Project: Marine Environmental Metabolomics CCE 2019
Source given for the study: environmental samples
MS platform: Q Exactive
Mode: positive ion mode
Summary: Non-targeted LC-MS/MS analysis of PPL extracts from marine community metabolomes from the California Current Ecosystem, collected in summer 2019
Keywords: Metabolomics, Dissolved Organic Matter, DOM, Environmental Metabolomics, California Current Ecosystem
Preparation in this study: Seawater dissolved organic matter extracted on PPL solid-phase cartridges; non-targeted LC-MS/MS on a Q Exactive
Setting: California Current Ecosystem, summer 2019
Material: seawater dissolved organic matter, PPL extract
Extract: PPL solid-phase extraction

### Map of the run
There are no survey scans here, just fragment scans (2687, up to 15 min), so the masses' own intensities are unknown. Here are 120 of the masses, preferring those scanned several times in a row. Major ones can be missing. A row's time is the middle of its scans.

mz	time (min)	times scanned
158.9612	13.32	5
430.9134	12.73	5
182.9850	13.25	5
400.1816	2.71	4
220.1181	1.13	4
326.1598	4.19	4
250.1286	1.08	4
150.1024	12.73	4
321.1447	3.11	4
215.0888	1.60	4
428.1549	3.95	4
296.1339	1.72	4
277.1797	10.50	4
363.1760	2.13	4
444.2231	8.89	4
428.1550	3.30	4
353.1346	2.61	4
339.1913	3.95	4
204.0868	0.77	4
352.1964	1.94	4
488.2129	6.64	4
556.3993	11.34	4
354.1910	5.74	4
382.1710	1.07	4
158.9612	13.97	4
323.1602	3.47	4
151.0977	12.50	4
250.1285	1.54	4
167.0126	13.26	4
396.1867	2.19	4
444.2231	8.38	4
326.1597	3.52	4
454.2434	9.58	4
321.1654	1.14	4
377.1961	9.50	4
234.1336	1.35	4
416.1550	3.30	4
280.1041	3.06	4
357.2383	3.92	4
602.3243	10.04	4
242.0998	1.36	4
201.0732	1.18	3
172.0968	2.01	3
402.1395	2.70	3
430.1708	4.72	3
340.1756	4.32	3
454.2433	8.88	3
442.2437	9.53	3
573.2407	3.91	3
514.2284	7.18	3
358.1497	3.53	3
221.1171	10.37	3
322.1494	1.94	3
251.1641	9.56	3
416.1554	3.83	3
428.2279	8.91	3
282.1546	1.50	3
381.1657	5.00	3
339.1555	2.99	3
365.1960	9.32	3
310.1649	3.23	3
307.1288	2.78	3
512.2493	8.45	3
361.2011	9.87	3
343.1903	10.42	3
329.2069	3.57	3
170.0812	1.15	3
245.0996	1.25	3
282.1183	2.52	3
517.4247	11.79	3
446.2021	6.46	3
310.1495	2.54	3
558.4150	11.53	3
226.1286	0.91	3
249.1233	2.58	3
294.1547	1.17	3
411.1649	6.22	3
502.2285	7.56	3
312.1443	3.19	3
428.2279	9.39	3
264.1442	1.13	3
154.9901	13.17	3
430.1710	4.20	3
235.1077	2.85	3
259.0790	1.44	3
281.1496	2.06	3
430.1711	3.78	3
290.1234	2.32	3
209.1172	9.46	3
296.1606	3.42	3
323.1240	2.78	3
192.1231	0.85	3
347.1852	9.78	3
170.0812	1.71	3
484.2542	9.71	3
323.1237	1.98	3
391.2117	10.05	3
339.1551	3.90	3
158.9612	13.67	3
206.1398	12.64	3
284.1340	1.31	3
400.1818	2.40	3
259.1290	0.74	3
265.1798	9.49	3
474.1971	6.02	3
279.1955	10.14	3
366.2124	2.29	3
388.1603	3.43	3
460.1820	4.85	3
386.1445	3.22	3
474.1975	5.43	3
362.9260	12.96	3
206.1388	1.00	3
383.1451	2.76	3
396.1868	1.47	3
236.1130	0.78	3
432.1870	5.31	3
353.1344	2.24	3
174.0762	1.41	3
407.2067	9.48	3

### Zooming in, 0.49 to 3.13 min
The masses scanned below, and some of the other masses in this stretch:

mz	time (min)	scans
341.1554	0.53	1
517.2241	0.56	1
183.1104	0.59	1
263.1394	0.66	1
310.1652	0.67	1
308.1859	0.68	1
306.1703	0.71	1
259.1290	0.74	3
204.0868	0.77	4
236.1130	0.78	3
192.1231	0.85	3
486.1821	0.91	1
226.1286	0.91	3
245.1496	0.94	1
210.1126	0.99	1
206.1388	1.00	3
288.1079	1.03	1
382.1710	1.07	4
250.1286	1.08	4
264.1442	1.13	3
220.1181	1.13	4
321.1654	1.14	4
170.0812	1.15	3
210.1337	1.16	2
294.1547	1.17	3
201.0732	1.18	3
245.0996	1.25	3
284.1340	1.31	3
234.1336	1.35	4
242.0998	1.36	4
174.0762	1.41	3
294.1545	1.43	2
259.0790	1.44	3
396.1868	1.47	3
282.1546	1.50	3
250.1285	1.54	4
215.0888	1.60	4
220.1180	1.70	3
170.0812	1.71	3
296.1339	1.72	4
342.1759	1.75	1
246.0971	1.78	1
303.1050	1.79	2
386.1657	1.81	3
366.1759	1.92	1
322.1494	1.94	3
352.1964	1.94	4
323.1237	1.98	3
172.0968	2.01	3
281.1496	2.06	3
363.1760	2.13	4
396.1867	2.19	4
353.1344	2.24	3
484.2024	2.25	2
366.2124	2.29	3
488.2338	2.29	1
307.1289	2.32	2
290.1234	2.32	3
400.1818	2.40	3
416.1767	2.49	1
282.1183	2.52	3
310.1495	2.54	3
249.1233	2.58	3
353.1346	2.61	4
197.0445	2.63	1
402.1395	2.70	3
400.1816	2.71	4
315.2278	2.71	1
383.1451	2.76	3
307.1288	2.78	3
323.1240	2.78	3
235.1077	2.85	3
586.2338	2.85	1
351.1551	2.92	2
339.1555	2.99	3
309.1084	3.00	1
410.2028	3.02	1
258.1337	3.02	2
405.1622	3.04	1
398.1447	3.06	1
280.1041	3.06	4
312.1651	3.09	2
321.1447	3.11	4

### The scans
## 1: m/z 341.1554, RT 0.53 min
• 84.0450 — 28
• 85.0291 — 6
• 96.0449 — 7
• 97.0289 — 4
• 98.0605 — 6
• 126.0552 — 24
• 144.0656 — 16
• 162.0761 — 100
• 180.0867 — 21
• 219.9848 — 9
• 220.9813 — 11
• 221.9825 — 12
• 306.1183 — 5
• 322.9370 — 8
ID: Likely formula C12H24N2O9 ([M+H]+, ion C12H25N2O9+). Confidence 0.99.
Peaks:
- 84.0450 C4H6NO+
- 85.0291 C4H5O2+
- 96.0449 C5H6NO+
- 97.0289 C5H5O2+
- 98.0605 C5H8NO+
- 126.0552 C6H8NO2+
- 144.0656 C6H10NO3+
- 162.0761 C6H12NO4+
- 180.0867 C6H14NO5+
- 306.1183 C12H20NO8+

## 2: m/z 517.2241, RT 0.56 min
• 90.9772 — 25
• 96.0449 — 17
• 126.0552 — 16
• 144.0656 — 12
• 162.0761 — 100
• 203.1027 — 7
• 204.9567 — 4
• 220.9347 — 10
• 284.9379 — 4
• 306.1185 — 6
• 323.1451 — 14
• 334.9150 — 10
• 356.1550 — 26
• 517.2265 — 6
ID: Low-mass fragments fit 144.0656 C6H10NO3+, 126.0552 C6H8NO2+, 96.0449 C5H6NO+.

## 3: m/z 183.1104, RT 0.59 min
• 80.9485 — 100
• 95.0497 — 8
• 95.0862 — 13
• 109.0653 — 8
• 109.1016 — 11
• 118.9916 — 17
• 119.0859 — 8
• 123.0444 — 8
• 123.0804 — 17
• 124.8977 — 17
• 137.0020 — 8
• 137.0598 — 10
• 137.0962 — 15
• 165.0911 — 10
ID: The ion is C7H16N2NaO2+. This ion alone may not settle the call. Much of the strong signal is not assigned to this ion.

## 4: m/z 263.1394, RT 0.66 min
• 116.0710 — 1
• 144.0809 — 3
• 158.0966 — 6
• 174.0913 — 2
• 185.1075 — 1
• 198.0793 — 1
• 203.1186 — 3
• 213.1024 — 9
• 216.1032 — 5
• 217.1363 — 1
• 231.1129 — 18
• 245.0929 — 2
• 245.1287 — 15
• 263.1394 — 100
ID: The ion is C14H19N2O3+. Confidence 1.00.
Peaks:
- 116.0710 C5H10NO2+
- 144.0809 C10H10N+
- 158.0966 C11H12N+
- 174.0913 C11H12NO+
- 185.1075 C12H13N2+
- 203.1186 C12H15N2O+
- 213.1024 C13H13N2O+
- 216.1032 C13H14NO2+
- 231.1129 C13H15N2O2+
- 245.1287 C14H17N2O2+
- 263.1394 C14H19N2O3+ (precursor)

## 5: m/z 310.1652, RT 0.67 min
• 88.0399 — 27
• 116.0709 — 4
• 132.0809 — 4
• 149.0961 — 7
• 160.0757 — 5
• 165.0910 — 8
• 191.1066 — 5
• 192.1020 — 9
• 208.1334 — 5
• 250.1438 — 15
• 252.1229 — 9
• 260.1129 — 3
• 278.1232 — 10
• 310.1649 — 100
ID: The ion is C16H24NO5+. Confidence 1.00.
Peaks:
- 88.0399 C3H6NO2+
- 116.0709 C5H10NO2+
- 132.0809 C9H10N+
- 149.0961 C10H13O+
- 160.0757 C10H10NO+
- 165.0910 C10H13O2+
- 191.1066 C12H15O2+
- 192.1020 C11H14NO2+
- 208.1334 C12H18NO2+
- 250.1438 C14H20NO3+
- 252.1229 C13H18NO4+
- 310.1649 C16H24NO5+ (precursor)

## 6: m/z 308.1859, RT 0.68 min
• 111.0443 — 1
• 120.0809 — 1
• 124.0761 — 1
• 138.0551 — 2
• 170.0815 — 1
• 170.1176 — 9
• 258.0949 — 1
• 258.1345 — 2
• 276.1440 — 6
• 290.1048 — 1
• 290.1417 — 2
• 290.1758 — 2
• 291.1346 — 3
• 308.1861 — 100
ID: The ion is C17H26NO4+. Confidence 0.98.
Peaks:
- 111.0443 C6H7O2+
- 120.0809 C8H10N+
- 124.0761 C7H10NO+
- 138.0551 C7H8NO2+
- 170.0815 C8H12NO3+
- 170.1176 C9H16NO2+
- 290.1758 C17H24NO3+
- 308.1861 C17H26NO4+ (precursor)

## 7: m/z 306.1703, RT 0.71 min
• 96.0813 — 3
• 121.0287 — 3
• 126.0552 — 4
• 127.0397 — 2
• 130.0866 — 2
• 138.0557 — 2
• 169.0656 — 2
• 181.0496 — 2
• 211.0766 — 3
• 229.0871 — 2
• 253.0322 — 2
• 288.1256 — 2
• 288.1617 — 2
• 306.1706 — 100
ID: Best ion formula, uncertain: C17H24NO4+. Confidence 0.87.
Peaks:
- 96.0813 C6H10N+
- 121.0287 C7H5O2+
- 126.0552 C6H8NO2+
- 127.0397 C6H7O3+
- 130.0866 C6H12NO2+
- 138.0557 C7H8NO2+
- 181.0496 C9H9O4+
- 211.0766 C14H11O2+
- 229.0871 C14H13O3+
- 288.1617 C17H22NO3+
- 306.1706 C17H24NO4+ (precursor)

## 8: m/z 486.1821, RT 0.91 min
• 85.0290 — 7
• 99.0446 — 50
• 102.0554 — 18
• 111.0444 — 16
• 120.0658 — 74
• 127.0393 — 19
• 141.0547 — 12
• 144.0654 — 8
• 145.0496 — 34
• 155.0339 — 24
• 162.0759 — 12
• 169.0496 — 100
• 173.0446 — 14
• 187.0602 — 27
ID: The ion is C18H32NO14+. Confidence 0.99.
Peaks:
- 85.0290 C4H5O2+
- 99.0446 C5H7O2+
- 102.0554 C4H8NO2+
- 111.0444 C6H7O2+
- 120.0658 C4H10NO3+
- 127.0393 C6H7O3+
- 141.0547 C7H9O3+
- 144.0654 C6H10NO3+
- 145.0496 C6H9O4+
- 155.0339 C7H7O4+
- 162.0759 C6H12NO4+
- 169.0496 C8H9O4+
- 173.0446 C7H9O5+
- 187.0602 C8H11O5+

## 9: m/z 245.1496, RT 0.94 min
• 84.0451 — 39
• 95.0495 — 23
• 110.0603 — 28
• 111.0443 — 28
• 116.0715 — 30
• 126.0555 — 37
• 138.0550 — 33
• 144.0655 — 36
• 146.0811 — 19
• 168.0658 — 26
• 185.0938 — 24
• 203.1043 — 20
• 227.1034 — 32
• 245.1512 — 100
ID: The ion is C11H21N2O4+. Confidence 0.99.
Peaks:
- 84.0451 C4H6NO+
- 95.0495 C6H7O+
- 110.0603 C6H8NO+
- 111.0443 C6H7O2+
- 116.0715 C5H10NO2+
- 126.0555 C6H8NO2+
- 144.0655 C6H10NO3+
- 146.0811 C6H12NO3+
- 168.0658 C8H10NO3+
- 245.1512 C11H21N2O4+ (precursor)

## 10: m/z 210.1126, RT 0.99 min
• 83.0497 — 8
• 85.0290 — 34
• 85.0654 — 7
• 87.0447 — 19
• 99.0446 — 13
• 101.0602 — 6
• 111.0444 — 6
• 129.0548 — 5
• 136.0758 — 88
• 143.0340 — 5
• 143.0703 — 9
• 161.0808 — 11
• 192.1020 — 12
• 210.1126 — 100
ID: The ion is C11H16NO3+. Confidence 1.00.
Peaks:
- 83.0497 C5H7O+
- 85.0290 C4H5O2+
- 85.0654 C5H9O+
- 87.0447 C4H7O2+
- 99.0446 C5H7O2+
- 101.0602 C5H9O2+
- 111.0444 C6H7O2+
- 129.0548 C6H9O3+
- 136.0758 C8H10NO+
- 143.0703 C7H11O3+
- 192.1020 C11H14NO2+
- 210.1126 C11H16NO3+ (precursor)

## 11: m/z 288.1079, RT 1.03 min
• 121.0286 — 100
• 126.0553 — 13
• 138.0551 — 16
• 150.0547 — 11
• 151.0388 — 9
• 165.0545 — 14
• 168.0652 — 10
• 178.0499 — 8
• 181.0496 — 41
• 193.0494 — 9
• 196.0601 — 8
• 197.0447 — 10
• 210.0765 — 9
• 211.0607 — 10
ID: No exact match. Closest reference: N-acetylneuraminate, CC(=O)NC1C(O)CC(O)(C(=O)O)OC1C(O)C(O)CO ([M+H-2H2O]+ 274.0921), shifted by +14.0157 (+CH2). That gives C12H18NO7+. Likely change: one more CH2 (methylated form or homolog). Treat the relationship as a lead only.
Peaks:
- 121.0286 C7H5O2+
- 126.0553 C6H8NO2+
- 138.0551 C7H8NO2+
- 150.0547 C8H8NO2+
- 151.0388 C8H7O3+
- 165.0545 C9H9O3+
- 168.0652 C8H10NO3+
- 178.0499 C9H8NO3+
- 181.0496 C9H9O4+
- 193.0494 C10H9O4+
- 196.0601 C9H10NO4+
- 197.0447 C9H9O5+
- 210.0765 C10H12NO4+
- 211.0607 C10H11O5+

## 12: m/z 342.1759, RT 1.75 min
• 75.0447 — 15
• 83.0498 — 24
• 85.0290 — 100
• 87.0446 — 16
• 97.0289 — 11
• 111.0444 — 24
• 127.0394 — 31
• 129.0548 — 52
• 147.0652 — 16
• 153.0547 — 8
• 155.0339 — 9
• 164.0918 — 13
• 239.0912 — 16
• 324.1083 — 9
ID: Likely formula C13H24O9 ([M+NH4]+, ion C13H28NO9+). Confidence 0.88.
Peaks:
- 75.0447 C3H7O2+
- 83.0498 C5H7O+
- 85.0290 C4H5O2+
- 87.0446 C4H7O2+
- 97.0289 C5H5O2+
- 111.0444 C6H7O2+
- 127.0394 C6H7O3+
- 129.0548 C6H9O3+
- 147.0652 C6H11O4+
- 153.0547 C8H9O3+
- 155.0339 C7H7O4+
- 164.0918 C6H14NO4+
- 239.0912 C12H15O5+

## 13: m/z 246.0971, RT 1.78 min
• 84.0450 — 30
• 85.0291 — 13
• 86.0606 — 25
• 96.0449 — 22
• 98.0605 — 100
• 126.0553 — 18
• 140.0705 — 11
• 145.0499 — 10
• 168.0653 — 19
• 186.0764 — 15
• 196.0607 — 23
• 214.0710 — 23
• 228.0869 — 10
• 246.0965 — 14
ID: The ion is C10H16NO6+. Confidence 1.00.
Peaks:
- 84.0450 C4H6NO+
- 85.0291 C4H5O2+
- 86.0606 C4H8NO+
- 96.0449 C5H6NO+
- 98.0605 C5H8NO+
- 126.0553 C6H8NO2+
- 140.0705 C7H10NO2+
- 145.0499 C6H9O4+
- 168.0653 C8H10NO3+
- 186.0764 C8H12NO4+
- 196.0607 C9H10NO4+
- 214.0710 C9H12NO5+
- 228.0869 C10H14NO5+
- 246.0965 C10H16NO6+ (precursor)

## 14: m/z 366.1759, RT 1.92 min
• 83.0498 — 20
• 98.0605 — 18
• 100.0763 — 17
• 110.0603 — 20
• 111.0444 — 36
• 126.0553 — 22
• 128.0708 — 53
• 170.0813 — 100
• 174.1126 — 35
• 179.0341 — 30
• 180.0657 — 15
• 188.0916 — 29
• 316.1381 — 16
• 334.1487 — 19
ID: Likely formula C15H27NO9 ([M+H]+, ion C15H28NO9+). Confidence 0.97. Class: Organooxygen compounds.
Peaks:
- 83.0498 C5H7O+
- 98.0605 C5H8NO+
- 100.0763 C5H10NO+
- 110.0603 C6H8NO+
- 111.0444 C6H7O2+
- 126.0553 C6H8NO2+
- 128.0708 C6H10NO2+
- 170.0813 C8H12NO3+
- 174.1126 C8H16NO3+
- 179.0341 C9H7O4+
- 180.0657 C9H10NO3+
- 188.0916 C8H14NO4+

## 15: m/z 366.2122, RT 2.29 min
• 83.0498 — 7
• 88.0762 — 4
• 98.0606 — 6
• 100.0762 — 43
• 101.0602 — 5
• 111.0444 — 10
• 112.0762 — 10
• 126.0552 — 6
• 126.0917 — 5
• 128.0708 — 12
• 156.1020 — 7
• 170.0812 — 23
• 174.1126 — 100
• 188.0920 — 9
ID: Likely formula C16H31NO8 ([M+H]+, ion C16H32NO8+). Confidence 0.90. Class: Organooxygen compounds.
Peaks:
- 83.0498 C5H7O+
- 88.0762 C4H10NO+
- 98.0606 C5H8NO+
- 100.0762 C5H10NO+
- 101.0602 C5H9O2+
- 111.0444 C6H7O2+
- 112.0762 C6H10NO+
- 126.0552 C6H8NO2+
- 126.0917 C7H12NO+
- 128.0708 C6H10NO2+
- 156.1020 C8H14NO2+
- 170.0812 C8H12NO3+
- 174.1126 C8H16NO3+
- 188.0920 C8H14NO4+

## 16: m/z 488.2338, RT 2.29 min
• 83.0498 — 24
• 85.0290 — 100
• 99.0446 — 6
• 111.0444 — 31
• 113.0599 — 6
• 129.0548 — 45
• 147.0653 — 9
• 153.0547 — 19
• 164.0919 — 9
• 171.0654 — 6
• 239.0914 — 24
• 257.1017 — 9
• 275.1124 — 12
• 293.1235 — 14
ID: Likely formula C19H34O13 ([M+NH4]+, ion C19H38NO13+). Confidence 0.96.
Peaks:
- 83.0498 C5H7O+
- 85.0290 C4H5O2+
- 99.0446 C5H7O2+
- 111.0444 C6H7O2+
- 113.0599 C6H9O2+
- 129.0548 C6H9O3+
- 147.0653 C6H11O4+
- 153.0547 C8H9O3+
- 164.0919 C6H14NO4+
- 171.0654 C8H11O4+
- 239.0914 C12H15O5+
- 257.1017 C12H17O6+
- 293.1235 C12H21O8+

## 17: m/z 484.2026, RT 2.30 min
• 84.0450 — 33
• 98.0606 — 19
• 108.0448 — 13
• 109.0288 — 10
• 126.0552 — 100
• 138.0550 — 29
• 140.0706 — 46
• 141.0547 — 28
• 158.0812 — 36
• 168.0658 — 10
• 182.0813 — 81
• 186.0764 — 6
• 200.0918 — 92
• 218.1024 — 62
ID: The ion is C19H34NO13+. Confidence 0.97.
Peaks:
- 84.0450 C4H6NO+
- 98.0606 C5H8NO+
- 108.0448 C6H6NO+
- 109.0288 C6H5O2+
- 126.0552 C6H8NO2+
- 138.0550 C7H8NO2+
- 140.0706 C7H10NO2+
- 141.0547 C7H9O3+
- 158.0812 C7H12NO3+
- 168.0658 C8H10NO3+
- 182.0813 C9H12NO3+
- 186.0764 C8H12NO4+
- 200.0918 C9H14NO4+
- 218.1024 C9H16NO5+

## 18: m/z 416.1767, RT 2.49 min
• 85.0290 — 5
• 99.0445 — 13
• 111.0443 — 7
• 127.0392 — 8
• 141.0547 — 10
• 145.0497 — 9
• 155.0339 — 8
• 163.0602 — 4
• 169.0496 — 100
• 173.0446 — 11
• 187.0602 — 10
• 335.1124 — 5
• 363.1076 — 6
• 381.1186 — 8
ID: Likely formula C15H26O12 ([M+NH4]+, ion C15H30NO12+). Confidence 0.97.
Peaks:
- 85.0290 C4H5O2+
- 99.0445 C5H7O2+
- 111.0443 C6H7O2+
- 127.0392 C6H7O3+
- 141.0547 C7H9O3+
- 145.0497 C6H9O4+
- 155.0339 C7H7O4+
- 163.0602 C6H11O5+
- 169.0496 C8H9O4+
- 173.0446 C7H9O5+
- 187.0602 C8H11O5+

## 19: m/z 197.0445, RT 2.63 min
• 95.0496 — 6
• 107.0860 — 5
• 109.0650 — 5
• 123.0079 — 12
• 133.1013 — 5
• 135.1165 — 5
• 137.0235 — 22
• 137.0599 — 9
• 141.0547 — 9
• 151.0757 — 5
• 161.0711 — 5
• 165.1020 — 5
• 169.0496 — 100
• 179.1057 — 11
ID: The ion is C9H9O5+. Confidence 0.99.
Peaks:
- 95.0496 C6H7O+
- 109.0650 C7H9O+
- 137.0235 C7H5O3+
- 141.0547 C7H9O3+
- 169.0496 C8H9O4+

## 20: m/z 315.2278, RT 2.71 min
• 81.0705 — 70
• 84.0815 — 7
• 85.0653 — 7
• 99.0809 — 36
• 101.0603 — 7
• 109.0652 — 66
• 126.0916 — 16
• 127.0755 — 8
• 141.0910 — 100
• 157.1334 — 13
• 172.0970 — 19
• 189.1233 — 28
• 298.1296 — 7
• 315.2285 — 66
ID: The ion is C16H31N2O4+. Confidence 0.95.
Peaks:
- 81.0705 C6H9+
- 84.0815 C5H10N+
- 85.0653 C5H9O+
- 99.0809 C6H11O+
- 101.0603 C5H9O2+
- 109.0652 C7H9O+
- 126.0916 C7H12NO+
- 127.0755 C7H11O2+
- 141.0910 C8H13O2+
- 157.1334 C8H17N2O+
- 172.0970 C8H14NO3+
- 189.1233 C8H17N2O3+
- 315.2285 C16H31N2O4+ (precursor)

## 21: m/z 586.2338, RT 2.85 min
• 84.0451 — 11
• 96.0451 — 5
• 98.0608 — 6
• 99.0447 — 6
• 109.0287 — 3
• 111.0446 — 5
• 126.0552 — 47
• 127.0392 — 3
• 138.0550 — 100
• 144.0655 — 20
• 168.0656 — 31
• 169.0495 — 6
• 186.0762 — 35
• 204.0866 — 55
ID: The ion is C23H40NO16+. Confidence 0.99.
Peaks:
- 84.0451 C4H6NO+
- 96.0451 C5H6NO+
- 98.0608 C5H8NO+
- 99.0447 C5H7O2+
- 111.0446 C6H7O2+
- 126.0552 C6H8NO2+
- 138.0550 C7H8NO2+
- 144.0655 C6H10NO3+
- 168.0656 C8H10NO3+
- 169.0495 C8H9O4+
- 186.0762 C8H12NO4+
- 204.0866 C8H14NO5+

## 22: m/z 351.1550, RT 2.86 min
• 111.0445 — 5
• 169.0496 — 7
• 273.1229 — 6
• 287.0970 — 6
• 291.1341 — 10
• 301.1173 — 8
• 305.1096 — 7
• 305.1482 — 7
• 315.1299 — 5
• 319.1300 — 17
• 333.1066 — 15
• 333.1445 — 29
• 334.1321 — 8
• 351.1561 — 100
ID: The ion is C17H23N2O6+. Confidence 0.97.
Peaks:
- 111.0445 C6H7O2+
- 169.0496 C8H9O4+
- 273.1229 C15H17N2O3+
- 291.1341 C15H19N2O4+
- 319.1300 C16H19N2O5+
- 333.1445 C17H21N2O5+
- 351.1561 C17H23N2O6+ (precursor)

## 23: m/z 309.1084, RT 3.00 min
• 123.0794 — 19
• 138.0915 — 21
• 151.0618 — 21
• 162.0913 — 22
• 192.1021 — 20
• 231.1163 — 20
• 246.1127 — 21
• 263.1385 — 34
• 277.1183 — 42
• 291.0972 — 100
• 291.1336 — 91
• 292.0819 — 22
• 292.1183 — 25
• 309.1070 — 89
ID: Best ion formula, uncertain: C14H17N2O6+.

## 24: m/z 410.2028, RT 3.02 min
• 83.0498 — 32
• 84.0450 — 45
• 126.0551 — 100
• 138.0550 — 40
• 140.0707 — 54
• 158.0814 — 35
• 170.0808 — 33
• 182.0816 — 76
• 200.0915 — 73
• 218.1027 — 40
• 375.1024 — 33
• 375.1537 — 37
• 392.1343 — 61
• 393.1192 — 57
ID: Formula candidates: C17H32NO10+, score 0.28. Low-mass fragments fit 84.0450 C4H6NO+, 83.0498 C5H7O+. Often a marker: 84.0450 (glutamate or glutamine fragment); isomers are possible.

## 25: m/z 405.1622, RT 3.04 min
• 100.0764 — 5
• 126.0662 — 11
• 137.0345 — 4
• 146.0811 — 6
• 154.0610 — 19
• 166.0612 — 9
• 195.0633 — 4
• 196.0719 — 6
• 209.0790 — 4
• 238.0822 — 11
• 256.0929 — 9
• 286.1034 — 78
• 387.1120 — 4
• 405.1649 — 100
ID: Formula candidates: C15H25N4O9+, score 0.10. Low-mass fragments fit 154.0610 C6H8N3O2+, 146.0811 C6H12NO3+, 126.0662 C5H8N3O+, 100.0764 C5H10NO+.

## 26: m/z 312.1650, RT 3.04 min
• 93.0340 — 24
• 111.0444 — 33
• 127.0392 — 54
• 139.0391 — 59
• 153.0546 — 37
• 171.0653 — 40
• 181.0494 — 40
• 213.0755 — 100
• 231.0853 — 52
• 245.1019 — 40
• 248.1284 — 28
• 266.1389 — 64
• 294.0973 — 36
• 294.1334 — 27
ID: Likely formula C12H22O8 ([M+NH4]+, ion C12H26NO8+). Confidence 0.88.
Peaks:
- 93.0340 C6H5O+
- 111.0444 C6H7O2+
- 127.0392 C6H7O3+
- 139.0391 C7H7O3+
- 153.0546 C8H9O3+
- 171.0653 C8H11O4+
- 181.0494 C9H9O4+
- 213.0755 C10H13O5+
- 245.1019 C11H17O6+

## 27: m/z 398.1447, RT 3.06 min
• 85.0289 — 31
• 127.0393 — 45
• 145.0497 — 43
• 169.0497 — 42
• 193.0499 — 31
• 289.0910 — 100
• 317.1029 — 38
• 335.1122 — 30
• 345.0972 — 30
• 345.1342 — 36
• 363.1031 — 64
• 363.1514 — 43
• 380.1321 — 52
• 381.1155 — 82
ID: Likely formula C18H20O9 ([M+NH4]+, ion C18H24NO9+). Confidence 0.82.
Structure candidates for C18H20O9 [M+NH4]+, most likely first:
- 5% CC12C(=O)OC3C1C(C)(C1=CC(=O)OC(C(O)CO)C14OC34)C1OC1C2O
- 5% CC1C(=O)OC2C(O)C34C5CC(C)C36C(OC(=O)C6C)OC4(C(=O)O5)C12O
- 90% not listed
Peaks:
- 85.0289 C4H5O2+
- 127.0393 C6H7O3+
- 145.0497 C6H9O4+
- 169.0497 C8H9O4+
- 193.0499 C10H9O4+
- 317.1029 C17H17O6+
- 335.1122 C17H19O7+
- 345.0972 C18H17O7+

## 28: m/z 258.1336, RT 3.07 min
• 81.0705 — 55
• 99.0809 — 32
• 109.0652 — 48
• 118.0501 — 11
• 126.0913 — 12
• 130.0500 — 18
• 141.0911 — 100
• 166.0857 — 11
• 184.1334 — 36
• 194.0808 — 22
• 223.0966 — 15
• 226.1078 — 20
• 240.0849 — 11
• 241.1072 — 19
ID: The ion is C12H20NO5+. Confidence 1.00.
Peaks:
- 81.0705 C6H9+
- 99.0809 C6H11O+
- 109.0652 C7H9O+
- 118.0501 C4H8NO3+
- 126.0913 C7H12NO+
- 130.0500 C5H8NO3+
- 141.0911 C8H13O2+
- 184.1334 C10H18NO2+
- 194.0808 C10H12NO3+
- 223.0966 C12H15O4+
- 226.1078 C11H16NO4+
- 241.1072 C12H17O5+

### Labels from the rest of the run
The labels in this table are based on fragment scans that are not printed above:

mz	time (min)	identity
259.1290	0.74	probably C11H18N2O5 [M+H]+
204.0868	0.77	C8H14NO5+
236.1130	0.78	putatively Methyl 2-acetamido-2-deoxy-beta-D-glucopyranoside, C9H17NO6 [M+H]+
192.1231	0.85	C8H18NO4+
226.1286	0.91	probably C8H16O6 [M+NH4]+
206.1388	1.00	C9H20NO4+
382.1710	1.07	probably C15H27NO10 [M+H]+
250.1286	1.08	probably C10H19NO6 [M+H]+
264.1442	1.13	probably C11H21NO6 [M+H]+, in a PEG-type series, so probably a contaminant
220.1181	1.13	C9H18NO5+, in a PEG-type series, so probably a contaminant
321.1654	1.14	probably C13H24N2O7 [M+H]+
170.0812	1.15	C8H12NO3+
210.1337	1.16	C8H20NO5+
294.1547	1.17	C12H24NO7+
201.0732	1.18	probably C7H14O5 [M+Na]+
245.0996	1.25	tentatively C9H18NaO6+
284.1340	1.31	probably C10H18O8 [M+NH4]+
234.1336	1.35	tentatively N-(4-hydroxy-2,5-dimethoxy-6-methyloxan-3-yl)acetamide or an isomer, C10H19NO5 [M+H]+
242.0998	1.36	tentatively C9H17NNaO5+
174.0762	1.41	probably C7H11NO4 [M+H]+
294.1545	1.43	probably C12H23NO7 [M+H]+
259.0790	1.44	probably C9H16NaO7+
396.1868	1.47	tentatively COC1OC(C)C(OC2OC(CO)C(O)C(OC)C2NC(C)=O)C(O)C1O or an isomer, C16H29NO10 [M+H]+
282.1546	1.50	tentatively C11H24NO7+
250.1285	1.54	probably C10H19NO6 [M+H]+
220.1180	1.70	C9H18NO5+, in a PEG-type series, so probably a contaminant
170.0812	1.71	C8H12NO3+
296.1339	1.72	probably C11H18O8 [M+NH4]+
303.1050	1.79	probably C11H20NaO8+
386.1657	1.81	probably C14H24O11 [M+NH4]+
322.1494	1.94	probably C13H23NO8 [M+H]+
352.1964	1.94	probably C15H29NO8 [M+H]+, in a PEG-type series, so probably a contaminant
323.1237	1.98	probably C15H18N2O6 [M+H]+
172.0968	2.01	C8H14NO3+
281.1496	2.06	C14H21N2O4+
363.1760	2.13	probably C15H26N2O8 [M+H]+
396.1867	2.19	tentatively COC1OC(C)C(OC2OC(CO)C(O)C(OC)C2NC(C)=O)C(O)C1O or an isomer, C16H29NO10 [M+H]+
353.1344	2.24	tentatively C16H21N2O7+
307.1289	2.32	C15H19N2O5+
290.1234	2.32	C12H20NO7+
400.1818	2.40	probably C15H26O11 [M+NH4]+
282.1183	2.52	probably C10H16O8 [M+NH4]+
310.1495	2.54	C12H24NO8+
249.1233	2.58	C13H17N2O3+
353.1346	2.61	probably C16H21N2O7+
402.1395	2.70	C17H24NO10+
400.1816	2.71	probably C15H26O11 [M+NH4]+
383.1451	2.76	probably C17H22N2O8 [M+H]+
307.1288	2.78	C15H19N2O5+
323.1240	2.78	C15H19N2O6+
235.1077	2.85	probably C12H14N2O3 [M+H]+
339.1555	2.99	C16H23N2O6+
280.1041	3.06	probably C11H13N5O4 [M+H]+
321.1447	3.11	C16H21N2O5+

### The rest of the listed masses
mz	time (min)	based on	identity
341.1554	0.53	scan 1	probably C12H24N2O9 [M+H]+
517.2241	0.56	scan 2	not assigned
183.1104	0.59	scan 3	probably C7H16N2NaO2+ (the spectrum may be mixed)
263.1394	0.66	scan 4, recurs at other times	C14H19N2O3+ (perhaps background, or a peak's tail)
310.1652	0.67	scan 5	C16H24NO5+
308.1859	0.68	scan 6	C17H26NO4+
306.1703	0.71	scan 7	tentatively C17H24NO4+
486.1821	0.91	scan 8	C18H32NO14+
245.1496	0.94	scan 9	C11H21N2O4+
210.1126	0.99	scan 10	C11H16NO3+
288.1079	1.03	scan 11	C12H18NO7+
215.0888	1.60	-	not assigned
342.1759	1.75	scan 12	probably C13H24O9 [M+NH4]+
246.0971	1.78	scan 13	C10H16NO6+
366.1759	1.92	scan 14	probably C15H27NO9 [M+H]+
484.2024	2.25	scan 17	C19H34NO13+
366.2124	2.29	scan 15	probably C16H31NO8 [M+H]+
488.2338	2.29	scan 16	probably C19H34O13 [M+NH4]+
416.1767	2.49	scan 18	probably C15H26O12 [M+NH4]+
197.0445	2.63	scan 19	C9H9O5+
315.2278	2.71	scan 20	C16H31N2O4+
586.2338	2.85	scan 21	C23H40NO16+
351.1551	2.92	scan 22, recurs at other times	C17H23N2O6+ (perhaps background, or a peak's tail)
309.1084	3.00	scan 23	tentatively C14H17N2O6+
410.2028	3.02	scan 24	not assigned
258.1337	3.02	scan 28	C12H20NO5+
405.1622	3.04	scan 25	not assigned
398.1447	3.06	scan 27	probably C18H20O9 [M+NH4]+
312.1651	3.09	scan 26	probably C12H22O8 [M+NH4]+